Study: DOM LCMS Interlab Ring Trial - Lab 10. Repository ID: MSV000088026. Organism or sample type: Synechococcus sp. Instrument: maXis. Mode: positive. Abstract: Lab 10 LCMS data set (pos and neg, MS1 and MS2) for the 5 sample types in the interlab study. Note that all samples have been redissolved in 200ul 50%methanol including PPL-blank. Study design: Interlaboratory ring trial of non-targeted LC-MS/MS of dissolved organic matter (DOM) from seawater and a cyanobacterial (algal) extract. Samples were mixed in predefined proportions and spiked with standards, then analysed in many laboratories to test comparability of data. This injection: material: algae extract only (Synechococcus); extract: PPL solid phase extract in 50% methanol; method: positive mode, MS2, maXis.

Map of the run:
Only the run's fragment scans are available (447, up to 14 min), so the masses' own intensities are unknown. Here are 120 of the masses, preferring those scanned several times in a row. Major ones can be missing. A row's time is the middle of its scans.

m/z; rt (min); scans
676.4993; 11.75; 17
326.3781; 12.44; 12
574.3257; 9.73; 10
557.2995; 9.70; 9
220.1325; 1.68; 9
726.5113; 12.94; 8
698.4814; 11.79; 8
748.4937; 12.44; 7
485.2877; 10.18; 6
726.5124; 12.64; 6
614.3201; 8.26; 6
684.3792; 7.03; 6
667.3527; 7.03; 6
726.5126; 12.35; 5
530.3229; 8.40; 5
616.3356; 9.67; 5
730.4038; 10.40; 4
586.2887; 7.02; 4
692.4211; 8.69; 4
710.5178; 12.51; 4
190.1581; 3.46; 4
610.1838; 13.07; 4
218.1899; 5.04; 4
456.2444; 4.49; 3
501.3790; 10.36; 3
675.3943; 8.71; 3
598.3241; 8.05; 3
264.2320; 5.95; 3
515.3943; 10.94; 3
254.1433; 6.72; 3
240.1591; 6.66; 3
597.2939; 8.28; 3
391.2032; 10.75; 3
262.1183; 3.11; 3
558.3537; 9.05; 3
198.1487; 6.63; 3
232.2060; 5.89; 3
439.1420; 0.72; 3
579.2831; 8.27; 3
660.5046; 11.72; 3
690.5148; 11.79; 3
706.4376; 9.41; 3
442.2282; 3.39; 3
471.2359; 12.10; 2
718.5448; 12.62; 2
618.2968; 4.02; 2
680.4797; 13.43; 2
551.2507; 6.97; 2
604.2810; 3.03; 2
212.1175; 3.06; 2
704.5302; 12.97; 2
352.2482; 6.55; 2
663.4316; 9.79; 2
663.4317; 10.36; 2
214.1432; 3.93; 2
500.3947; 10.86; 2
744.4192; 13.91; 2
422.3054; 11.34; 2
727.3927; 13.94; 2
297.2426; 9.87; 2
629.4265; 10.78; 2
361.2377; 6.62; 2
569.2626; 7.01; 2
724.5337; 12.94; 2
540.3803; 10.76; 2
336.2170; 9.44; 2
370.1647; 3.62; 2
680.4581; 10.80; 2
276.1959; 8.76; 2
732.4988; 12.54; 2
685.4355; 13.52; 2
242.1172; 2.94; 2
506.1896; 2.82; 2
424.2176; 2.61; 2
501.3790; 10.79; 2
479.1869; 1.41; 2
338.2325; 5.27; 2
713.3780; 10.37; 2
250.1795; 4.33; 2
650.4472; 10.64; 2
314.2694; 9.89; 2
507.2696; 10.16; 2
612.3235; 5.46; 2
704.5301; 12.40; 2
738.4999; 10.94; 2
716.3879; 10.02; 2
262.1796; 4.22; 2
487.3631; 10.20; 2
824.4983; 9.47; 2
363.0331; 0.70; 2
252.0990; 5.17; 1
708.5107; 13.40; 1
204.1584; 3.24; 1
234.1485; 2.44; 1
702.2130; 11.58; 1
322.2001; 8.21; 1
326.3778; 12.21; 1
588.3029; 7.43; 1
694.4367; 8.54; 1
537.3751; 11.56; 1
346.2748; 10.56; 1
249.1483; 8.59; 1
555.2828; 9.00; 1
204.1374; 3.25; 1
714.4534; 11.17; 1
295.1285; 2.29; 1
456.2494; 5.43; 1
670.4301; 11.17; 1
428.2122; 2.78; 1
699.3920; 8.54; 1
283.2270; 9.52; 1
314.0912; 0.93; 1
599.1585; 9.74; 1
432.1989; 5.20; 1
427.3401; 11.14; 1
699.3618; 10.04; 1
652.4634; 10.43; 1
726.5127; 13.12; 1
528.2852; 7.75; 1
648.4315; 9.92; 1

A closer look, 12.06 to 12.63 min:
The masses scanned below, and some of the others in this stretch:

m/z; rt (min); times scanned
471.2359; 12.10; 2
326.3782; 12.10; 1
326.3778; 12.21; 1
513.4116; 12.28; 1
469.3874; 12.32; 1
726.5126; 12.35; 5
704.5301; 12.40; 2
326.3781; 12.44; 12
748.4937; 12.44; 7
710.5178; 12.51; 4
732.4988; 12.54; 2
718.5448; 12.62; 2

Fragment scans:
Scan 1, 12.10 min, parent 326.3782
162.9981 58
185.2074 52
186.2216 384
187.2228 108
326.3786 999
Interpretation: [M]+ of C22H48N; probably Didecyl-dimethylammonium, CCCCCCCCCC[N+](C)(C)CCCCCCCCCC or a near isomer. Class: Organonitrogen compounds.
Peak assignments: 326.3786 = C22H48N+ precursor; 186.2216 = C12H28N+ (C10H20 lost)

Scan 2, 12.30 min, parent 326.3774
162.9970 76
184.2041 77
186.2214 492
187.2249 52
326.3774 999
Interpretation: The ion is C22H48N+. Class: Organonitrogen compounds.
Peak assignments: 326.3774 = C22H48N+ precursor; 186.2214 = C12H28N+ (C10H20 lost)

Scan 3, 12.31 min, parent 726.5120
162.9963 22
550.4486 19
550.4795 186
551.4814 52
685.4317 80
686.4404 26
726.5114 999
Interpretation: Likely formula C38H73NO10 ([M+Na]+, ion C38H73NNaO10+).

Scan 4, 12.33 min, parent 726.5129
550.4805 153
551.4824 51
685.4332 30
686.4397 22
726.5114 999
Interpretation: Likely formula C38H73NO10 ([M+Na]+, ion C38H73NNaO10+). Class: Sphingolipids.

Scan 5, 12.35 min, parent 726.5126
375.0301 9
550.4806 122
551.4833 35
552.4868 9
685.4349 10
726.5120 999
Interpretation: Likely formula C38H73NO10 ([M+Na]+, ion C38H73NNaO10+). Class: Sphingolipids.

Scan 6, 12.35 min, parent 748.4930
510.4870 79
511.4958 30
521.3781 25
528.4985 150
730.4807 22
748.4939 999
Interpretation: Precursor loses H2O to 730.4807. Candidate ion formulas, none certain: C42H71NO8P+ 0.66; C37H70N3O12+ 0.13. If right, neutral C42H70NO8P, [M+H]+. Under C42H71NO8P+: fragments: 730.4807 C42H69NO7P+, 528.4985 C32H66NO4+, 510.4870 C32H64NO3+. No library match.

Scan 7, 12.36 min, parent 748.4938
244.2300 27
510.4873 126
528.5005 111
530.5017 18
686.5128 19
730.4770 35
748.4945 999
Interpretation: Candidate ion formulas, none certain: C42H71NO8P+ 0.15. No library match.

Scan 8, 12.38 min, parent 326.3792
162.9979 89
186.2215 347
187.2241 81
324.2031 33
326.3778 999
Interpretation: Tentatively Didecyl-dimethylammonium, CCCCCCCCCC[N+](C)(C)CCCCCCCCCC or a related isomer (C22H48N, [M]+). Class: Organonitrogen compounds.
Peak assignments: 326.3778 = C22H48N+ precursor; 186.2215 = C12H28N+ (C10H20 lost)

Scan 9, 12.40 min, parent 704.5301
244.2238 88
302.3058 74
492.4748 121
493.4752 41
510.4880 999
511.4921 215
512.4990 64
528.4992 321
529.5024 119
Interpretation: Elutes with scan 3, and the two masses fit one molecule, C38H73NO10, as [M+Na]+ there and [M+H]+ here. Tentatively Alpha-Galactouronosylceramide II, CCCCCCCCCCCCCCCC(O)C(COC1OC(C(=O)O)C(O)C(O)C1O)NC(=O)C(O)CCCCCCCCCCCC or a related isomer (C38H73NO10, [M+H]+). Class: Sphingolipids.
Peak assignments: 528.4992 = C32H66NO4+ (C6H8O6 lost); 510.4880 = C32H64NO3+ (C6H10O7 lost); 492.4748 = C32H62NO2+; 302.3058 = C18H40NO2+

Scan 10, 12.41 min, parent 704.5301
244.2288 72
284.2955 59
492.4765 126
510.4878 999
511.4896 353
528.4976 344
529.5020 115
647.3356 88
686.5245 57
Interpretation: Comes out with scan 3, and together they fit one molecule, C38H73NO10, as [M+Na]+ there and [M+H]+ here. Tentatively Alpha-Galactouronosylceramide II, CCCCCCCCCCCCCCCC(O)C(COC1OC(C(=O)O)C(O)C(O)C1O)NC(=O)C(O)CCCCCCCCCCCC or a related isomer (C38H73NO10, [M+H]+). Class: Sphingolipids.
Peak assignments: 528.4976 = C32H66NO4+ (C6H8O6 lost); 510.4878 = C32H64NO3+ (C6H10O7 lost); 492.4765 = C32H62NO2+

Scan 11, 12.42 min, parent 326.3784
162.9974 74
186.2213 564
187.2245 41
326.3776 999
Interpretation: [M]+ of C22H48N; probably Didecyl-dimethylammonium, CCCCCCCCCC[N+](C)(C)CCCCCCCCCC or a near isomer. Class: Organonitrogen compounds.
Peak assignments: 326.3776 = C22H48N+ precursor; 186.2213 = C12H28N+ (C10H20 lost)

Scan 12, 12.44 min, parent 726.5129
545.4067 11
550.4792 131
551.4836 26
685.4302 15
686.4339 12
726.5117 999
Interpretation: Appears at about the same time as scan 9, and the two masses fit one molecule, C38H73NO10, as [M+H]+ there and [M+Na]+ here. That would make the ion C38H73NNaO10+.
Peak assignments: 726.5117 = C38H73NNaO10+ precursor; 550.4792 = C32H65NNaO4+ (C6H8O6 lost)

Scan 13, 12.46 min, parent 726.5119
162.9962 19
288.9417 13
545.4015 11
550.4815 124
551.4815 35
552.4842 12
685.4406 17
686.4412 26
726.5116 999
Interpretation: Comes out with scan 9, and the two masses fit one molecule, C38H73NO10, as [M+H]+ there and [M+Na]+ here. So this ion is probably C38H73NNaO10+.

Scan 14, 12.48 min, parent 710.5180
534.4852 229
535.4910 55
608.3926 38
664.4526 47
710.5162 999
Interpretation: Tentatively CCCCCCCCCCCCCCCC(=O)NC(COC1OC(C(=O)O)C(O)C(O)C1O)C(O)CCCCCCCCCCCCC or a related isomer (C38H73NO9, [M+Na]+). Class: Sphingolipids.

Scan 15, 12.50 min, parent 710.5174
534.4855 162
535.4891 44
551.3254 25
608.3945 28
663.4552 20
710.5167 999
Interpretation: Tentatively CCCCCCCCCCCCCCCC(=O)NC(COC1OC(C(=O)O)C(O)C(O)C1O)C(O)CCCCCCCCCCCCC or a related isomer (C38H73NO9, [M+Na]+). Class: Sphingolipids.

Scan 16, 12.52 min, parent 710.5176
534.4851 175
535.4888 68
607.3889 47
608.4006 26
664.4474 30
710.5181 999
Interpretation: Tentatively CCCCCCCCCCCCCCCC(=O)NC(COC1OC(C(=O)O)C(O)C(O)C1O)C(O)CCCCCCCCCCCCC or a related isomer (C38H73NO9, [M+Na]+). Class: Sphingolipids.

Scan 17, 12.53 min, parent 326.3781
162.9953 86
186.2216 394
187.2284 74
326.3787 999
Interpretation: [M]+ of C22H48N; probably Didecyl-dimethylammonium, CCCCCCCCCC[N+](C)(C)CCCCCCCCCC or a near isomer. Class: Organonitrogen compounds.
Peak assignments: 326.3787 = C22H48N+ precursor; 186.2216 = C12H28N+ (C10H20 lost)

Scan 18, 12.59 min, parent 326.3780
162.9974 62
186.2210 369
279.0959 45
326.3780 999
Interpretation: [M]+ of C22H48N; probably Didecyl-dimethylammonium, CCCCCCCCCC[N+](C)(C)CCCCCCCCCC or a near isomer. Class: Organonitrogen compounds.
Peak assignments: 326.3780 = C22H48N+ precursor; 186.2210 = C12H28N+ (C10H20 lost)

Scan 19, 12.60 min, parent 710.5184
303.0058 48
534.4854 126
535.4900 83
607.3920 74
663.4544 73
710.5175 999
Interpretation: Tentatively CCCCCCCCCCCCCCCC(=O)NC(COC1OC(C(=O)O)C(O)C(O)C1O)C(O)CCCCCCCCCCCCC or a related isomer (C38H73NO9, [M+Na]+). Class: Sphingolipids. A better scan would help confirm this.

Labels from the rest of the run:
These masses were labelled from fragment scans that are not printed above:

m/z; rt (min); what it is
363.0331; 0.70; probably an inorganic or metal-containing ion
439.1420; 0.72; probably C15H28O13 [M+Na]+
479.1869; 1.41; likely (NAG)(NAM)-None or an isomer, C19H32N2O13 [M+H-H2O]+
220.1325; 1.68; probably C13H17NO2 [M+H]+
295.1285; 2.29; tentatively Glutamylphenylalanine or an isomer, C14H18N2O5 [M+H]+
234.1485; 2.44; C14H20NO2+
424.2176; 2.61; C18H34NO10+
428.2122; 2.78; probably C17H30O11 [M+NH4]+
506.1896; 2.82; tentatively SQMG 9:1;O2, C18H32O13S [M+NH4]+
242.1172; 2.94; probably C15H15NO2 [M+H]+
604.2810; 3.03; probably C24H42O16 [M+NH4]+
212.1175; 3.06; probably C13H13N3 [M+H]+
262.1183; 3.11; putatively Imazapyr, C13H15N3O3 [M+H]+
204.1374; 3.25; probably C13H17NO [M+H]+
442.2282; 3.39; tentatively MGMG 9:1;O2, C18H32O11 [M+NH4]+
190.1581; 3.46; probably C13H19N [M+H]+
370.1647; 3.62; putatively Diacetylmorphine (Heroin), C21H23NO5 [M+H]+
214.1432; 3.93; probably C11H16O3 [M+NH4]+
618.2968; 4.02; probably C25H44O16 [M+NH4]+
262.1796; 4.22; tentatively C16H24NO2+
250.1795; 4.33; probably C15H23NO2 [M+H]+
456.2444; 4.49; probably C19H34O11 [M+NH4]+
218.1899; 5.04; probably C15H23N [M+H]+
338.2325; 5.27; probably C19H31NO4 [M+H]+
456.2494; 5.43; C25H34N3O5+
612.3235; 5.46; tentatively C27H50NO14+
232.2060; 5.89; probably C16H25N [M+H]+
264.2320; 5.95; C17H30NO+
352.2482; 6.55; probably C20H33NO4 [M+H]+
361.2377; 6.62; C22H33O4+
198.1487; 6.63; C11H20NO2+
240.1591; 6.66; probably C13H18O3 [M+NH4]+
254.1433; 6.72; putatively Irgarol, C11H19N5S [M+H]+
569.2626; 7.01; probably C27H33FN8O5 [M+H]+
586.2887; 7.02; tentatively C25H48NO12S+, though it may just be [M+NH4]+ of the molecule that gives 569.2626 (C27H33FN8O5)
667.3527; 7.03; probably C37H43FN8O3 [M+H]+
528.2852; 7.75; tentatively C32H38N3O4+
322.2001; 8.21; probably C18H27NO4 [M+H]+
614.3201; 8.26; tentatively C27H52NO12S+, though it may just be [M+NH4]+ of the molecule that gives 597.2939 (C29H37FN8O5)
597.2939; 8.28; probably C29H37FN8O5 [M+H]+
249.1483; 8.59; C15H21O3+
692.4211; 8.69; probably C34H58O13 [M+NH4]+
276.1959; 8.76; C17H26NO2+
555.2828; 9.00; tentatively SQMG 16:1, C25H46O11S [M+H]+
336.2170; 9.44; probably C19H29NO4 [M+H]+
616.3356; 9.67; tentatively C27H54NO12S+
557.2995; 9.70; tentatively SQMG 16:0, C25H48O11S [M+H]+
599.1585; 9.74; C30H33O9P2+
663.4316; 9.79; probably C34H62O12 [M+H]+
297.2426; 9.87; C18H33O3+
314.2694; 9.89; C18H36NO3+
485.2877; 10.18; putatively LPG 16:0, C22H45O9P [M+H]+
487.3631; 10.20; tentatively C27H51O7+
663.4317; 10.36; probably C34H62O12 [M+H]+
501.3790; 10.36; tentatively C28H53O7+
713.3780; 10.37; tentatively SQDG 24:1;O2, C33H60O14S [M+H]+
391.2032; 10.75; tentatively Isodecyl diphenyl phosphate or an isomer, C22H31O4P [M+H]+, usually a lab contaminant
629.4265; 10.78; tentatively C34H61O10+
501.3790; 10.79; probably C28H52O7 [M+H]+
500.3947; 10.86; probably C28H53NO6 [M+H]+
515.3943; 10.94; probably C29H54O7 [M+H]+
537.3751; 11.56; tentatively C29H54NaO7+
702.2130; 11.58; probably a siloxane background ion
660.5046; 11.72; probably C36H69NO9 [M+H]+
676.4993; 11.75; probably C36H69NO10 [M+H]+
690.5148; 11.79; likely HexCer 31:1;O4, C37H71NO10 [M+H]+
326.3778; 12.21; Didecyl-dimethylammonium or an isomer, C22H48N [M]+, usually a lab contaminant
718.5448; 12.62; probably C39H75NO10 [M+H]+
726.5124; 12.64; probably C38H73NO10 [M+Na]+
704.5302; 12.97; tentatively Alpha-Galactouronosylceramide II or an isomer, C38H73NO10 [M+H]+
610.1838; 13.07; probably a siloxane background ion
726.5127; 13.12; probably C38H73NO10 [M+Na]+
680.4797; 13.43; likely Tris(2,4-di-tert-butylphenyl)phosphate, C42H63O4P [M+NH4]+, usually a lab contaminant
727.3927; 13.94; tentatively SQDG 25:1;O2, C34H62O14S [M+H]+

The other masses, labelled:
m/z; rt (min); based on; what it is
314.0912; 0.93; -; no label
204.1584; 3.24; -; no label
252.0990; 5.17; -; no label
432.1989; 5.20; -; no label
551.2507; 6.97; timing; probably [M+H-H2O]+ of the molecule that gives 569.2626 (C27H33FN8O5)
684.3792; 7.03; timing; probably [M+NH4]+ of the molecule that gives 667.3527 (C37H43FN8O3)
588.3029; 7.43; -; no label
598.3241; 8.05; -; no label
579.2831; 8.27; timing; probably [M+H-H2O]+ of the molecule that gives 597.2939 (C29H37FN8O5)
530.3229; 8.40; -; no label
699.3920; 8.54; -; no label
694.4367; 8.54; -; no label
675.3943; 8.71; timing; probably [M+H]+ of the molecule that gives 692.4211 (C34H58O13)
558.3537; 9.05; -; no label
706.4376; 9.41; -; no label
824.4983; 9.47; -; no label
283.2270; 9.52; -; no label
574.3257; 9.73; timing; probably [M+NH4]+ of the molecule that gives 557.2995 (tentatively SQMG 16:0)
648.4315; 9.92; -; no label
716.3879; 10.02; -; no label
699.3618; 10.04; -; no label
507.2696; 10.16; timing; probably [M+Na]+ of the molecule that gives 485.2877 (putatively LPG 16:0)
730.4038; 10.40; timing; probably [M+NH4]+ of the molecule that gives 713.3780 (tentatively SQDG 24:1;O2)
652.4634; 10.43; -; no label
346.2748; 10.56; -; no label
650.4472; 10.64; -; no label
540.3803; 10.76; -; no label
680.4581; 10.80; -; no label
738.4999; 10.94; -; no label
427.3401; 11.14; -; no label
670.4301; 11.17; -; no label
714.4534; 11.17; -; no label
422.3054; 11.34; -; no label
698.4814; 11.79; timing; probably [M+Na]+ of the molecule that gives 676.4993 (C36H69NO10)
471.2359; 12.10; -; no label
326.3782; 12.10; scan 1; likely Didecyl-dimethylammonium or an isomer, C22H48N [M]+, usually a lab contaminant
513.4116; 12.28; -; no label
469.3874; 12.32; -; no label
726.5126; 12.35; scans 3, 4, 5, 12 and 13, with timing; probably [M+Na]+ of the molecule that gives 704.5301 (tentatively Alpha-Galactouronosylceramide II or an isomer)
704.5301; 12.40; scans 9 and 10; tentatively Alpha-Galactouronosylceramide II or an isomer, C38H73NO10 [M+H]+
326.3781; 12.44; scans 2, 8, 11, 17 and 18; likely Didecyl-dimethylammonium or an isomer, C22H48N [M]+, usually a lab contaminant
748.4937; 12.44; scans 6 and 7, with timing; probably [M+2Na-H]+ of the molecule that gives 704.5301 (tentatively Alpha-Galactouronosylceramide II or an isomer)
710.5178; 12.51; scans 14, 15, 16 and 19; tentatively CCCCCCCCCCCCCCCC(=O)NC(COC1OC(C(=O)O)C(O)C(O)C1O)C(O)CCCCCCCCCCCCC or an isomer, C38H73NO9 [M+Na]+
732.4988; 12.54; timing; probably [M+2Na-H]+ of the molecule that gives 710.5178 (C38H73NO9)
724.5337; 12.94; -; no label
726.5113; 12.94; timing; probably [M+Na]+ of the molecule that gives 704.5302 (tentatively Alpha-Galactouronosylceramide II or an isomer)
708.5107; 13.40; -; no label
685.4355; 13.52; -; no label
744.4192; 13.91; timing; probably [M+NH4]+ of the molecule that gives 727.3927 (tentatively SQDG 25:1;O2)

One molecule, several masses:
- At 7.01 min, 2 masses probably come from one molecule, C27H33FN8O5: 569.2626 [M+H]+ and 551.2507 [M+H-H2O]+.
- At 7.03 min, 2 masses probably come from one molecule, C37H43FN8O3: 667.3527 [M+H]+ and 684.3792 [M+NH4]+.
- At 8.28 min, 2 masses probably come from one molecule, C29H37FN8O5: 597.2939 [M+H]+ and 579.2831 [M+H-H2O]+.
- At 8.69 min, 2 masses probably come from one molecule, C34H58O13: 692.4211 [M+NH4]+ and 675.3943 [M+H]+.
- At 9.70 min, 2 masses probably come from one molecule, tentatively SQMG 16:0 (C25H48O11S): 557.2995 [M+H]+ and 574.3257 [M+NH4]+.
- At 10.18 min, 2 masses probably come from one molecule, putatively LPG 16:0 (C22H45O9P): 485.2877 [M+H]+ and 507.2696 [M+Na]+.
- At 10.37 min, 2 masses probably come from one molecule, tentatively SQDG 24:1;O2 (C33H60O14S): 713.3780 [M+H]+ and 730.4038 [M+NH4]+.
- At 11.75 min, 2 masses probably come from one molecule, C36H69NO10: 676.4993 [M+H]+ and 698.4814 [M+Na]+.
- At 12.40 min, 3 masses probably come from one molecule, tentatively Alpha-Galactouronosylceramide II or an isomer (C38H73NO10): 704.5301 [M+H]+, 726.5126 [M+Na]+ and 748.4937 [M+2Na-H]+.
- At 12.51 min, 2 masses probably come from one molecule, tentatively CCCCCCCCCCCCCCCC(=O)NC(COC1OC(C(=O)O)C(O)C(O)C1O)C(O)CCCCCCCCCCCCC or an isomer (C38H73NO9): 710.5178 [M+Na]+ and 732.4988 [M+2Na-H]+.
- At 12.97 min, 2 masses probably come from one molecule, tentatively Alpha-Galactouronosylceramide II or an isomer (C38H73NO10): 704.5302 [M+H]+ and 726.5113 [M+Na]+.
- At 13.94 min, 2 masses probably come from one molecule, tentatively SQDG 25:1;O2 (C34H62O14S): 727.3927 [M+H]+ and 744.4192 [M+NH4]+.